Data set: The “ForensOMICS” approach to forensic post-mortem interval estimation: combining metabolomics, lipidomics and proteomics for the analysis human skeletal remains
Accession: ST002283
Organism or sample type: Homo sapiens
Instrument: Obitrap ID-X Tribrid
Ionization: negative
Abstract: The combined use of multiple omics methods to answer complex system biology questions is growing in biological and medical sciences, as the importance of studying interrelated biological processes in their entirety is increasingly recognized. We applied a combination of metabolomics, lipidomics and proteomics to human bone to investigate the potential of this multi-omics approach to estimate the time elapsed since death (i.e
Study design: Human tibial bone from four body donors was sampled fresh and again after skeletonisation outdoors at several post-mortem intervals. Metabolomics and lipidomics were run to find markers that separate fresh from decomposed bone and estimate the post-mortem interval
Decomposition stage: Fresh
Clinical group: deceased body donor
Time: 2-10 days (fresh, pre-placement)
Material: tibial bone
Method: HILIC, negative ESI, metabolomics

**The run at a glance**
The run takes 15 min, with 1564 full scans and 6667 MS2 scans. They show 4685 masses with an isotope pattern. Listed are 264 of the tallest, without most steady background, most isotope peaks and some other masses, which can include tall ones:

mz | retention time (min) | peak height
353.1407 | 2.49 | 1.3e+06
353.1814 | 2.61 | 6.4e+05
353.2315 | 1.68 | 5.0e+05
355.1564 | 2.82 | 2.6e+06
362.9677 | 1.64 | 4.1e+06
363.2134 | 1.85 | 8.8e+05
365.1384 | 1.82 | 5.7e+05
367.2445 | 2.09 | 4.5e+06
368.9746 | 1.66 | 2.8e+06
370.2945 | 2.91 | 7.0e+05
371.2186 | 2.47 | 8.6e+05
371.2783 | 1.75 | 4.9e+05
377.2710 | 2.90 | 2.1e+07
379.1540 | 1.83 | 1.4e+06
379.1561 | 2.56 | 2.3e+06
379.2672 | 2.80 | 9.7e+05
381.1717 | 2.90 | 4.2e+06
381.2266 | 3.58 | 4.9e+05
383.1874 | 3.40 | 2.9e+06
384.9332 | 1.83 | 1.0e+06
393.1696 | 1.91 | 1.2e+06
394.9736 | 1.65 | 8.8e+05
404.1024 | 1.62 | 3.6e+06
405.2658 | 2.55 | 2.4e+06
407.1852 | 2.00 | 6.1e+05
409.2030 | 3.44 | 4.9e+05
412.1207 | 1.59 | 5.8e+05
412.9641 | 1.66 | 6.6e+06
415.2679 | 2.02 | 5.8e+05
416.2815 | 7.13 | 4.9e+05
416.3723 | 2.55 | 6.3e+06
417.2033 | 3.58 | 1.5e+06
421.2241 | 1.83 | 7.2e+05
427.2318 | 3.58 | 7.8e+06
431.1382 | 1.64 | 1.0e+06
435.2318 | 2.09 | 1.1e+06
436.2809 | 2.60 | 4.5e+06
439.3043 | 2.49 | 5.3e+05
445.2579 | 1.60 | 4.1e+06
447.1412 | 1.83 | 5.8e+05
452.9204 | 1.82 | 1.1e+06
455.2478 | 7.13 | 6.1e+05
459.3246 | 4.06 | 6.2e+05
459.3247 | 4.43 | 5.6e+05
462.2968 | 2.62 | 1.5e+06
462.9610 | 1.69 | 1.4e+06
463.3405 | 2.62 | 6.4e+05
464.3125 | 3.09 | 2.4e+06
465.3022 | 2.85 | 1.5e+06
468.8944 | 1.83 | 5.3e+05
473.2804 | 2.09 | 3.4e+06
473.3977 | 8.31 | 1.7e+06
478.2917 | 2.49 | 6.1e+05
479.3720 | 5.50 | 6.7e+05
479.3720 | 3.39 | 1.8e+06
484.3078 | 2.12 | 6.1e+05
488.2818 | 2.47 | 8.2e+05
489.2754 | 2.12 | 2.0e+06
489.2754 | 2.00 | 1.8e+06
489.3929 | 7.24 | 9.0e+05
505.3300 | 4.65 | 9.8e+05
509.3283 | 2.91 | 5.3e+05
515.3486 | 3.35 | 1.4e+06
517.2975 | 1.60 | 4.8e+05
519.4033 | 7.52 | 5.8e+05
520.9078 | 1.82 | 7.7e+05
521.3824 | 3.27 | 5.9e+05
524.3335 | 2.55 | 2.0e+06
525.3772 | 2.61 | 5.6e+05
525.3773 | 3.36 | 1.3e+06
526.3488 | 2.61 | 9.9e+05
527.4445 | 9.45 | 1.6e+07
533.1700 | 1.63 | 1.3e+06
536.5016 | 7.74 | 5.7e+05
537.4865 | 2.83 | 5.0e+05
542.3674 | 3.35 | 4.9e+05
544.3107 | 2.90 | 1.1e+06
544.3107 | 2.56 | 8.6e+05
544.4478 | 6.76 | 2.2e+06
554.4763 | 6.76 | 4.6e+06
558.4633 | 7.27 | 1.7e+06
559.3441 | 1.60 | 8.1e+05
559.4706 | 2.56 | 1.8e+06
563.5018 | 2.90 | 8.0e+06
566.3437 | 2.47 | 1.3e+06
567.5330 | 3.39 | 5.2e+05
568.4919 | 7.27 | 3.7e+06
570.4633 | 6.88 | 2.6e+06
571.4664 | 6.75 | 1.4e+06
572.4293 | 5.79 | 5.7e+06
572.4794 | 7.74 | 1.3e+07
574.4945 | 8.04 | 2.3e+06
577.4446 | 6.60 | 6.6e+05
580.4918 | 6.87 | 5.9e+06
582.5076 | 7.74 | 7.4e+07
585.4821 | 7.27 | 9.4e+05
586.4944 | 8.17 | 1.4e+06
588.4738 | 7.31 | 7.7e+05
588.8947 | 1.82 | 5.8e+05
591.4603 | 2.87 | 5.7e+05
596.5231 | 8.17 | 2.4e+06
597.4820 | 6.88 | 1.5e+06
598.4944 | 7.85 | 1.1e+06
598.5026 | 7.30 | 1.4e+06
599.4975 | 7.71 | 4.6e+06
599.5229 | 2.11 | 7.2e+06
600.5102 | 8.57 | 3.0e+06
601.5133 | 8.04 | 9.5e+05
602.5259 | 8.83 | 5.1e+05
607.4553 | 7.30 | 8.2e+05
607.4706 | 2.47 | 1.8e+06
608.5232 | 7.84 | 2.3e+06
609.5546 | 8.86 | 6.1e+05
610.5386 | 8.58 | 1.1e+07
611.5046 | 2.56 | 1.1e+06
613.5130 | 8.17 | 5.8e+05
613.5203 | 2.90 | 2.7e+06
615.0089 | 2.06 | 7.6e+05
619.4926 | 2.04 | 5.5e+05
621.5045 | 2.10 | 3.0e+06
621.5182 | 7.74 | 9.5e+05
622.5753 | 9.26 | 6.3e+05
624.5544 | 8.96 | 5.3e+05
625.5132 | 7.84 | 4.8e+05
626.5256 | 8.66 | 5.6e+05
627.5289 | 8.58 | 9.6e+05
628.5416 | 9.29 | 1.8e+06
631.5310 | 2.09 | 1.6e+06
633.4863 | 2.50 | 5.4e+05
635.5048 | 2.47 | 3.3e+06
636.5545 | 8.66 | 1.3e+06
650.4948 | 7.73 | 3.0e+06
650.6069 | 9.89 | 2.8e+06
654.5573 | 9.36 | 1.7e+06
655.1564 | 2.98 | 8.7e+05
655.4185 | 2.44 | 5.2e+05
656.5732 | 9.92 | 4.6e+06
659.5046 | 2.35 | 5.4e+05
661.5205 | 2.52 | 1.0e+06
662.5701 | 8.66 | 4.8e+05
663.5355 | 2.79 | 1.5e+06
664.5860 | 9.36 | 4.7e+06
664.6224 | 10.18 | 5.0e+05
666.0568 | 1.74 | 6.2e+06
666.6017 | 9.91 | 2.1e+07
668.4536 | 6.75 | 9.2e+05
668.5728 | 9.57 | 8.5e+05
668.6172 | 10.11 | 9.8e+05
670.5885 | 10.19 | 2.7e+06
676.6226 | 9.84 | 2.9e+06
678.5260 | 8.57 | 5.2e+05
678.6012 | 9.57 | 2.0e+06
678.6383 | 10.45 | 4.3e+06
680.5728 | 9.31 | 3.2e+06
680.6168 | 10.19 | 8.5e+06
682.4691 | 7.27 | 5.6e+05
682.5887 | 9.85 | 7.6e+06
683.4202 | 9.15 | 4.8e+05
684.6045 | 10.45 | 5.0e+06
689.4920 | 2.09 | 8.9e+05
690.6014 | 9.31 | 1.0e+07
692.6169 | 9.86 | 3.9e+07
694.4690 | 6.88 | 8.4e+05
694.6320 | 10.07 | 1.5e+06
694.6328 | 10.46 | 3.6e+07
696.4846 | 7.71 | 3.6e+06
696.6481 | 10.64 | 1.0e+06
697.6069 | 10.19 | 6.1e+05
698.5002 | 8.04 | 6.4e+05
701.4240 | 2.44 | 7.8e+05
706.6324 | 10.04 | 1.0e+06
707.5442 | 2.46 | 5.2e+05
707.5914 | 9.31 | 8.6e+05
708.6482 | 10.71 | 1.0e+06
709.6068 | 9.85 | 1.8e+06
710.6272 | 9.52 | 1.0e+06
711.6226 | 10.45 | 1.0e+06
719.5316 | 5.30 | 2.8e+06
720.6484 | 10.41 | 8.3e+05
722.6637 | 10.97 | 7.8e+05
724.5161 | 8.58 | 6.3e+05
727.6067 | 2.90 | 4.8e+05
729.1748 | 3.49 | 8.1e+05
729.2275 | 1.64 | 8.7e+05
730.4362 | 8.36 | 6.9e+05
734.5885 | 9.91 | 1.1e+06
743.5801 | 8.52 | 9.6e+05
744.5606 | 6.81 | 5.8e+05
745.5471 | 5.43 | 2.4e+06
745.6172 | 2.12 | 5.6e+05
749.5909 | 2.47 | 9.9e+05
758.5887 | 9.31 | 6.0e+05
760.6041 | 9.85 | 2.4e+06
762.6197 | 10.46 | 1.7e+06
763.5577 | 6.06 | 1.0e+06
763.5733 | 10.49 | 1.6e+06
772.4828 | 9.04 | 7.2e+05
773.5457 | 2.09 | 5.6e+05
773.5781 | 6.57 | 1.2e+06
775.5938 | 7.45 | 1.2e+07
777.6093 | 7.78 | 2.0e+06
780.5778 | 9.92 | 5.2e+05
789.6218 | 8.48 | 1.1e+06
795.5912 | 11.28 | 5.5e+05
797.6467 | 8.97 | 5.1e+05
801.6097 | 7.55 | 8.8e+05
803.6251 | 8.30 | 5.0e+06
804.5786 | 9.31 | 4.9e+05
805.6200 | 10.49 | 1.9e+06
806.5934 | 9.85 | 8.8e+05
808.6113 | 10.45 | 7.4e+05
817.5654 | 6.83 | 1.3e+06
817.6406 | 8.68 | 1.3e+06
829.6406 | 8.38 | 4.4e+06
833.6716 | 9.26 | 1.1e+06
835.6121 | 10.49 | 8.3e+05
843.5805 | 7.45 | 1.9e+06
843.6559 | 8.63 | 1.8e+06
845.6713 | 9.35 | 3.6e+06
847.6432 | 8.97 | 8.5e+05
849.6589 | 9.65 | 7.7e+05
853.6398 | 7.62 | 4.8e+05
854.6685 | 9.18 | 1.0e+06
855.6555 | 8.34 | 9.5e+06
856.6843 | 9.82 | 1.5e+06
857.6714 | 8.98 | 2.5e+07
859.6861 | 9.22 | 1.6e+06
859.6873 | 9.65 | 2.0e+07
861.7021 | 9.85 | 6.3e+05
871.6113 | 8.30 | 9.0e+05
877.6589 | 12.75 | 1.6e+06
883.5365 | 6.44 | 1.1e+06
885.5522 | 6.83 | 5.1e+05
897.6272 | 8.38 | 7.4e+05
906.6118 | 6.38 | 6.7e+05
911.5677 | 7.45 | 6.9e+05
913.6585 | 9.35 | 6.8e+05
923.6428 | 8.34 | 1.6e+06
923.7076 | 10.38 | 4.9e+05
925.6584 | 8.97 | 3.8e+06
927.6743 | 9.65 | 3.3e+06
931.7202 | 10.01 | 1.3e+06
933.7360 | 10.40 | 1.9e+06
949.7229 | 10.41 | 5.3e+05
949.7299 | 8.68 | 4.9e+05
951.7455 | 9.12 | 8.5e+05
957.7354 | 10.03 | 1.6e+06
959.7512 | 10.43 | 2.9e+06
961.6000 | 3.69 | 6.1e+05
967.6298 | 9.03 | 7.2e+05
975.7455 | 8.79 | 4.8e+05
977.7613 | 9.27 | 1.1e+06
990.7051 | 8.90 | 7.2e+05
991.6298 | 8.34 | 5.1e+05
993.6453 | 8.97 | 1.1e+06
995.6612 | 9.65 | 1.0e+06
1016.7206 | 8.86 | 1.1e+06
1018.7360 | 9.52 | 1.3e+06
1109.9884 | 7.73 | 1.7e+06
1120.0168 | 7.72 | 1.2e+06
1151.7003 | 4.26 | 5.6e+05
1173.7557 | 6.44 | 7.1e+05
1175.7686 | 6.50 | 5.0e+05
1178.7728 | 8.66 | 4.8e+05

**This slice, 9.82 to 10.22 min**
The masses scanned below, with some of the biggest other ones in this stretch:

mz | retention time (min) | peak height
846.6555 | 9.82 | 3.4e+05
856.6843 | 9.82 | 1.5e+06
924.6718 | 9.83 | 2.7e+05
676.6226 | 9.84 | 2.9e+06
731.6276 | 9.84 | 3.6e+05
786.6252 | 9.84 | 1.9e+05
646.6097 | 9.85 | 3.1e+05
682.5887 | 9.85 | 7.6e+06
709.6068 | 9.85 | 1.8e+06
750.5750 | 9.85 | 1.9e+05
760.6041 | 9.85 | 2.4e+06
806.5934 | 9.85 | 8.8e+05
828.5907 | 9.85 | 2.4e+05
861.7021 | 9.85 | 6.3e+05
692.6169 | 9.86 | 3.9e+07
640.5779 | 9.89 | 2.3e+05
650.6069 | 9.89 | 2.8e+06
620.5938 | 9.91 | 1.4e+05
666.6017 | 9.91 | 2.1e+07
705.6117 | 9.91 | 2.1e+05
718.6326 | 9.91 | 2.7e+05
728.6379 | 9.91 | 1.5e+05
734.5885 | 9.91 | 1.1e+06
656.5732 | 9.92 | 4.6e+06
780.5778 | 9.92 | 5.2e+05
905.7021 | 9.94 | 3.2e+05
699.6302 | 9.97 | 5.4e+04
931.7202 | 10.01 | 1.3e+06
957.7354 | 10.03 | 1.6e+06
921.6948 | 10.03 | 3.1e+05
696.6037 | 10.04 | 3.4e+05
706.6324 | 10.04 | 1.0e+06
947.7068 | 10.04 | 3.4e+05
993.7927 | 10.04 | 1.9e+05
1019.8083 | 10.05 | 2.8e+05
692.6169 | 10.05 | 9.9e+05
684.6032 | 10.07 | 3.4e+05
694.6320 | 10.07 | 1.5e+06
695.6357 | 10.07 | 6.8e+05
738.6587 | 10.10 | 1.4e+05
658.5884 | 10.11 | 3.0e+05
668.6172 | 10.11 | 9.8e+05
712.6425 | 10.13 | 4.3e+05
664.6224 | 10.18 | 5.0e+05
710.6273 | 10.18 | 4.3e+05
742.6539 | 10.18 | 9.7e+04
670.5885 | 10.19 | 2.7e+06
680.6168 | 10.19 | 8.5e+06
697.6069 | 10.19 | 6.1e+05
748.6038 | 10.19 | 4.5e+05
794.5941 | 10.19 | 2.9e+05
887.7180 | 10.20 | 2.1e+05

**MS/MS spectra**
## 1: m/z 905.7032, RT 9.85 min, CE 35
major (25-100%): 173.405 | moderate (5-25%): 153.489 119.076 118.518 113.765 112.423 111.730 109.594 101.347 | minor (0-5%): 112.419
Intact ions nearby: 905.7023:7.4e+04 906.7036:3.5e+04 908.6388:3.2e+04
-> Ion formula probably C49H98N2O10P-. Another ion of the same compound would help confirm this. Some main peaks are unassigned, so the spectrum may be mixed.

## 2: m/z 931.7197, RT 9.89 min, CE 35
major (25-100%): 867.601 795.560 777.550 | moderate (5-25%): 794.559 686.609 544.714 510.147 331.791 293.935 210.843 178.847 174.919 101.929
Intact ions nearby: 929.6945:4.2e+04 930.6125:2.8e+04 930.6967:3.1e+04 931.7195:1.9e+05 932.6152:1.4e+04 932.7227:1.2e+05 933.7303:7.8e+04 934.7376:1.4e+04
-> Ion formula probably C56H99O10-. This scan alone may not settle the call. Some main peaks are unassigned, so the spectrum may be mixed.

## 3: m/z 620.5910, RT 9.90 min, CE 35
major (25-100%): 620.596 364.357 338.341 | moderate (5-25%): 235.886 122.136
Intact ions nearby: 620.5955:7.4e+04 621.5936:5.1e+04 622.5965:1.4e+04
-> Likely the lipid Cer 40:1;O2 (C40H79NO3, [M-H]-). This scan alone may not settle the call.

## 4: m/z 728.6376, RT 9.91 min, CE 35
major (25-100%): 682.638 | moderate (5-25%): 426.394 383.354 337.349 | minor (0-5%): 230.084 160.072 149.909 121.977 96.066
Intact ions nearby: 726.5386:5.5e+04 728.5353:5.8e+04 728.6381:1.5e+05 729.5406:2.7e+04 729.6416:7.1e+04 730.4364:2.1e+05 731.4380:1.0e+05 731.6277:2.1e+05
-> Fragment formulas: 682.638 C42H84NO5-, 426.394 C26H52NO3-, 337.349 C23H45O-. Ion C43H86NO7-, likely [M+HCOO]- of C42H85NO5; structure open. Class: Sphingolipids.

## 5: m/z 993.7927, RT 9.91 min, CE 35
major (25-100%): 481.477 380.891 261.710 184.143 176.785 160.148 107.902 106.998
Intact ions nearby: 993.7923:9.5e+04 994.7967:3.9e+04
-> Ion formula probably C66H105O6-. This scan alone may not settle the call. Some main peaks are unassigned, so the spectrum may be mixed.

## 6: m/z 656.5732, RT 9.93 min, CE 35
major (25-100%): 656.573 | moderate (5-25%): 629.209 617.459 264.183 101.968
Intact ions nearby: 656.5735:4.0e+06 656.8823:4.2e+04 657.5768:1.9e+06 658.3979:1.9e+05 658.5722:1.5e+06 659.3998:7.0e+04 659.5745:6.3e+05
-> Ion formula probably C40H79ClNO3-. Another ion of the same compound would help confirm this.

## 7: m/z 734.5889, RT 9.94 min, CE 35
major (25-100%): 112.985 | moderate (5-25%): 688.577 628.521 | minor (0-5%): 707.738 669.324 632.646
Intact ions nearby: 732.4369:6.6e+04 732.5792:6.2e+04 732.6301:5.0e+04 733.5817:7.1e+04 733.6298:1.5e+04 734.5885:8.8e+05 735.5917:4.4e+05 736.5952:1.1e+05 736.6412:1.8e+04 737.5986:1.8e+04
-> Elutes with scan 3, and together they fit one molecule, C40H79NO3, as [M-H]- there and [M+CF3COO]- here. Without that clue: Ion formula probably C42H81NNaO7-. Another ion of the same compound would help confirm this.

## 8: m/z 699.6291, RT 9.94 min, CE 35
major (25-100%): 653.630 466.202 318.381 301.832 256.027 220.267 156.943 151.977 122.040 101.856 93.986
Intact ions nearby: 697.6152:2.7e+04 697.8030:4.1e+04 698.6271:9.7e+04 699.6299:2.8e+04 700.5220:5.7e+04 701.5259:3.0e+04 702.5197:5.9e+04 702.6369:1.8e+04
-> Ion formula probably C42H84NO6-. The selected precursor is its M+1 isotope peak.

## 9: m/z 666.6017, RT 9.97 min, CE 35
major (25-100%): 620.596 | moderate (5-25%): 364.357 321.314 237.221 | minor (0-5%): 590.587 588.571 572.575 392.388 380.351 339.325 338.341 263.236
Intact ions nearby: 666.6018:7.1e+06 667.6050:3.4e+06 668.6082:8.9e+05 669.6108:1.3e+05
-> Comes out with scan 3, and the two masses fit one molecule, C40H79NO3, as [M-H]- there and [M+HCOO]- here. So this ion is probably C41H80NO5-.

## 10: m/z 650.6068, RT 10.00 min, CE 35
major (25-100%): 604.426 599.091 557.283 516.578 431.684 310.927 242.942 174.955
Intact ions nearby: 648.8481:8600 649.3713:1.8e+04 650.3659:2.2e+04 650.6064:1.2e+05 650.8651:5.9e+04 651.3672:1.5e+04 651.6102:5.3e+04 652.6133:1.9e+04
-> Likely inorganic or metal-containing ion.

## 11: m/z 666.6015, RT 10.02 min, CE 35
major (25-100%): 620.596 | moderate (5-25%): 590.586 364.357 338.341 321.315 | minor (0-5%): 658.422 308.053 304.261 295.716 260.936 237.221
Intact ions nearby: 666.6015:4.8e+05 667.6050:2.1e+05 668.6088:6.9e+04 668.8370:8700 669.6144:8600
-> Elutes with scan 3, and together they fit one molecule, C40H79NO3, as [M-H]- there and [M+HCOO]- here. So this ion is probably C41H80NO5-.

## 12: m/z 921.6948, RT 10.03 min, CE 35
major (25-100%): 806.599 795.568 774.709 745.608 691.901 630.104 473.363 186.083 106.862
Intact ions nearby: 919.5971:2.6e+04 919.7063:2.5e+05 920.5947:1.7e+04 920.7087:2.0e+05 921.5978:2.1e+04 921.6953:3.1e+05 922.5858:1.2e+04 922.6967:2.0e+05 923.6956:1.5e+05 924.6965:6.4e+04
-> Assigned ions: 745.608 C50H81O4-, 473.363 C30H49O4-. Ion formula probably C61H93O6-.

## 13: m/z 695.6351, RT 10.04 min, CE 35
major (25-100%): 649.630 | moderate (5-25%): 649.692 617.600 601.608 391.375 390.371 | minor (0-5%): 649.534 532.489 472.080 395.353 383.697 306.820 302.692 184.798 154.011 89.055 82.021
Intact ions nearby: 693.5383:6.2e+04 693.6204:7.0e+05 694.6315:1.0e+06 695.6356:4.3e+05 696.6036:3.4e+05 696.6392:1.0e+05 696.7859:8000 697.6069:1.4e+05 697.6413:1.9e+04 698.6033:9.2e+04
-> Mass differences fit CH2O2 to 649.630. The ion is C43H84NO5-. Class: Sphingolipids. The selected precursor is its M+1 isotope peak.

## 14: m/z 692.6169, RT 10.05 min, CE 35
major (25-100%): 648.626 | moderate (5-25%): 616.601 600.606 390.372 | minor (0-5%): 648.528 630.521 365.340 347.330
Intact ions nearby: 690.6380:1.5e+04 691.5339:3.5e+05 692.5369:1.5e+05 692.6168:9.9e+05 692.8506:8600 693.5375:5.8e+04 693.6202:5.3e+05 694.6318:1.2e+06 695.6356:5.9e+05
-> Fragment formulas: 648.626 C42H82NO3-, 616.601 C41H78NO2-, 600.606 C41H78NO-, 390.372 C26H48NO-. The ion is C43H82NO5-. Class: Sphingolipids.

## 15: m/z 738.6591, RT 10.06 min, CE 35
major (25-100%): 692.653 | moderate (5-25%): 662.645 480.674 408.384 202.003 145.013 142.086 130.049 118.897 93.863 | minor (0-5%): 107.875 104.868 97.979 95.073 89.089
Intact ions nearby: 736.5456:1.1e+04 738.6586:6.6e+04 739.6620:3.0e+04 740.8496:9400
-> Peaks explained: 692.653 C44H86NO4-, 662.645 C43H84NO3-, 408.384 C26H50NO2-, 130.049 C5H8NO3-. The ion is C45H88NO6-. Class: Sphingolipids.

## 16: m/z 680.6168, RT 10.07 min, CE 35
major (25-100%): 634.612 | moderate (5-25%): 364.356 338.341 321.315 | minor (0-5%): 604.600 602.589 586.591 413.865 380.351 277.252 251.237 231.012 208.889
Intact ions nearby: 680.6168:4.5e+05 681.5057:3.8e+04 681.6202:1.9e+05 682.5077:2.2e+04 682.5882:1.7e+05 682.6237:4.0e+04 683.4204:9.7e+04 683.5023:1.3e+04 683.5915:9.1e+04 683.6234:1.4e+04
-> Fragments: 634.612 C41H80NO3-, 364.356 C24H46NO-. The ion is C42H82NO5-.

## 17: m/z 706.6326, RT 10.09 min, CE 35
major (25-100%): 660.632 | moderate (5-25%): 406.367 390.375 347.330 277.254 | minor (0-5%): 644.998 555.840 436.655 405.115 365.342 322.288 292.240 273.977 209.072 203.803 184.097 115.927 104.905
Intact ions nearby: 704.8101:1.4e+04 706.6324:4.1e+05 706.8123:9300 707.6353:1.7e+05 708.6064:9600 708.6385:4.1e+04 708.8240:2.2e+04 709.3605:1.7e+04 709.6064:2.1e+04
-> Peaks explained: 660.632 C43H82NO3-, 390.375 C26H48NO-, 277.254 C19H33O-. A weak lead: Cer 43:2;O2, C43H83NO3, [M+HCOO]-.

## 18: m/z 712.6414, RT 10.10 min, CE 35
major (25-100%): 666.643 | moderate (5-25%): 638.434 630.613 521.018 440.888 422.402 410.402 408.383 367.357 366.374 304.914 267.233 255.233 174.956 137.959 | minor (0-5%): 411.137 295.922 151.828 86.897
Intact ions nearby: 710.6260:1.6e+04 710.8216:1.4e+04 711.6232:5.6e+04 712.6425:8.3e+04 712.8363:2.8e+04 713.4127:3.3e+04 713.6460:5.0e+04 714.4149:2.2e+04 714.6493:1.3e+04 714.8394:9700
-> Fragments: 666.643 C42H84NO4-, 422.402 C27H52NO2-, 410.402 C26H52NO2-. Ion C43H86NO6-, likely [M+HCOO]- of C42H85NO4; structure open.

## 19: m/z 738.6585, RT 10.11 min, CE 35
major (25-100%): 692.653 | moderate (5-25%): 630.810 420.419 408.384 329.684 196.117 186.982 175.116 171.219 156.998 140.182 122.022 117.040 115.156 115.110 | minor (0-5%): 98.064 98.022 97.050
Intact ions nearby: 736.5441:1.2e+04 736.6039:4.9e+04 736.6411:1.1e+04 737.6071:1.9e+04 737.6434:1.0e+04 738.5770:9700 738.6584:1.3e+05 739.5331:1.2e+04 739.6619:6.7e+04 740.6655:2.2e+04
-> Mass differences fit CH2O2 to 692.653. Ion formula probably C45H88NO6-. Class: Sphingolipids.

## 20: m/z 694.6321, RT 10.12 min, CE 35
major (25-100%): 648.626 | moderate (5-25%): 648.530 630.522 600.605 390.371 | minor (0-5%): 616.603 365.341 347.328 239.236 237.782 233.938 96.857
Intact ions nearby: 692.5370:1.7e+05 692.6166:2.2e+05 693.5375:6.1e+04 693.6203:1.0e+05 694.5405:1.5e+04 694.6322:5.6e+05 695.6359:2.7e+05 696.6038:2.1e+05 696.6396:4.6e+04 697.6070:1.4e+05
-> Fragments: 648.626 C42H82NO3-, 616.603 C41H78NO2-, 600.605 C41H78NO-, 390.371 C26H48NO-. The ion is C43H84NO5-. Class: Sphingolipids.

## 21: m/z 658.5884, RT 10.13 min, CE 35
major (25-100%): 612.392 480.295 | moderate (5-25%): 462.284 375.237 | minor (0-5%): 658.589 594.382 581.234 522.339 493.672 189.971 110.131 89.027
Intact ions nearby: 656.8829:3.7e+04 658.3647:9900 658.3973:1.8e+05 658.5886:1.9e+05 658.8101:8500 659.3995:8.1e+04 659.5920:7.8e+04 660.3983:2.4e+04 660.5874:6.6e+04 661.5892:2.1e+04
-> Ion formula probably C40H81ClNO3-. Another ion of the same compound would help confirm this. Some main peaks are unassigned, so the spectrum may be mixed. The spectrum may be mixed.

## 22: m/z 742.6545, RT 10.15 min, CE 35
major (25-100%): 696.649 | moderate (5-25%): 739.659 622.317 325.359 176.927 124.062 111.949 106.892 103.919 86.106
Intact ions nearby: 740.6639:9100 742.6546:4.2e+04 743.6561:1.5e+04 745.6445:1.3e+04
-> Mass differences fit CH2O2 to 696.649. Ion formula probably C44H88NO7-.

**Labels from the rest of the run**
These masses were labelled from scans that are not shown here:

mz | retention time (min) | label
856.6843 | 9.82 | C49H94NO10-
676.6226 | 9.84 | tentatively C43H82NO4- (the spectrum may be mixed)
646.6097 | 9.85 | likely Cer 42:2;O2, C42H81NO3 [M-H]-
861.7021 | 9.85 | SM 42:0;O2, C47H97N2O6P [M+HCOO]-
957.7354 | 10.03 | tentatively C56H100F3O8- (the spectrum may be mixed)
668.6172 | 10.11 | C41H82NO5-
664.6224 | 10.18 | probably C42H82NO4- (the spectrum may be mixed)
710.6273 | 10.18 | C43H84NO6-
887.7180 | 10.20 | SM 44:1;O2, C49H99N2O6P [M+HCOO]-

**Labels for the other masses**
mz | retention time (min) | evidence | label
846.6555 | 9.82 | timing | probably [M+Cl]- of the molecule that gives 856.6843 (C48H93NO8)
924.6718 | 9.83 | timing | probably [M+HCOO+HCOONa]- of the molecule that gives 856.6843 (C48H93NO8)
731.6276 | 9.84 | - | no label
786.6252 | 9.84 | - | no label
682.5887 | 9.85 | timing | probably [M+Cl]- of the molecule that gives 646.6097 (likely Cer 42:2;O2)
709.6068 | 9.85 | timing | probably [M+NO3]- of the molecule that gives 646.6097 (likely Cer 42:2;O2)
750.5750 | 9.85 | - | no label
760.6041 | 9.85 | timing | probably [M+CF3COO]- of the molecule that gives 646.6097 (likely Cer 42:2;O2)
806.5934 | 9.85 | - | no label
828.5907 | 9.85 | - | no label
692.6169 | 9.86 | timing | probably [M+HCOO]- of the molecule that gives 646.6097 (likely Cer 42:2;O2)
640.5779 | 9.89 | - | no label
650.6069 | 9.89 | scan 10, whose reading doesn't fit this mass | no label
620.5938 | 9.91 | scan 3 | likely Cer 40:1;O2, C40H79NO3 [M-H]-
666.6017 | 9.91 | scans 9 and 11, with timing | probably [M+HCOO]- of the molecule that gives 620.5938 (likely Cer 40:1;O2)
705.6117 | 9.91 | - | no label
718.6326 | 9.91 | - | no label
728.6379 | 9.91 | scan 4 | probably C42H85NO5 [M+HCOO]-
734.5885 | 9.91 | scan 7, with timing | tentatively C42H81NNaO7-, though it may just be [M+CF3COO]- of the molecule that gives 620.5938 (likely Cer 40:1;O2)
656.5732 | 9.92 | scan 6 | tentatively C40H79ClNO3-
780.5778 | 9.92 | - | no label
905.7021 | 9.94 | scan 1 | tentatively C49H98N2O10P- (the spectrum may be mixed)
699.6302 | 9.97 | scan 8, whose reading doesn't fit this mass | no label
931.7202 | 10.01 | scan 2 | tentatively C56H99O10- (the spectrum may be mixed)
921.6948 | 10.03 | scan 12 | tentatively C61H93O6-
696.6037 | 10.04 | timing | probably [M+Cl]- of the molecule that gives 706.6324 (tentatively Cer 43:2;O2)
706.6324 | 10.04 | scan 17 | tentatively Cer 43:2;O2, C43H83NO3 [M+HCOO]-
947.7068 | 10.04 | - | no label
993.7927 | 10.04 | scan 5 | tentatively C66H105O6- (the spectrum may be mixed)
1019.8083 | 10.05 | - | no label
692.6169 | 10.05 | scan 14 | C43H82NO5-
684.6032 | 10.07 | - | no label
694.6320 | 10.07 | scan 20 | C43H84NO5-
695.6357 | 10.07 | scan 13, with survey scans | probably an isotope peak of 694.6320
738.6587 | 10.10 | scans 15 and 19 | C45H88NO6-
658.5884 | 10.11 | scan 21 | tentatively C40H81ClNO3- (the spectrum may be mixed)
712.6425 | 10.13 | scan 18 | probably C42H85NO4 [M+HCOO]-
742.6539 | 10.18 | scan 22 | tentatively C44H88NO7-
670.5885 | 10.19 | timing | probably [M+Cl]- of the molecule that gives 680.6168 (C41H81NO3)
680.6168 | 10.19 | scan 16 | C42H82NO5-, which with 670.5885, 697.6069 and 748.6038 fits [M+HCOO]- of C41H81NO3
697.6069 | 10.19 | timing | probably [M+NO3]- of the molecule that gives 680.6168 (C41H81NO3)
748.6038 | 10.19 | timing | probably [M+HCOO+HCOONa]- of the molecule that gives 680.6168 (C41H81NO3)
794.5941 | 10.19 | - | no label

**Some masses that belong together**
- At 9.82 min, 3 masses probably come from one molecule, C48H93NO8: 856.6843 [M+HCOO]-, 846.6555 [M+Cl]- and 924.6718 [M+HCOO+HCOONa]-.
- At 9.85 min, 5 masses probably come from one molecule, likely Cer 42:2;O2 (C42H81NO3): 646.6097 [M-H]-, 692.6169 [M+HCOO]-, 682.5887 [M+Cl]-, 709.6068 [M+NO3]- and 760.6041 [M+CF3COO]-.
- At 9.91 min, 2 masses probably come from one molecule, likely Cer 40:1;O2 (C40H79NO3): 620.5938 [M-H]- and 666.6017 [M+HCOO]-.
- At 10.04 min, 2 masses probably come from one molecule, tentatively Cer 43:2;O2 (C43H83NO3): 706.6324 [M+HCOO]- and 696.6037 [M+Cl]-.
- At 10.19 min, 4 masses probably come from one molecule, C41H81NO3: 680.6168 [M+HCOO]-, 670.5885 [M+Cl]-, 697.6069 [M+NO3]- and 748.6038 [M+HCOO+HCOONa]-.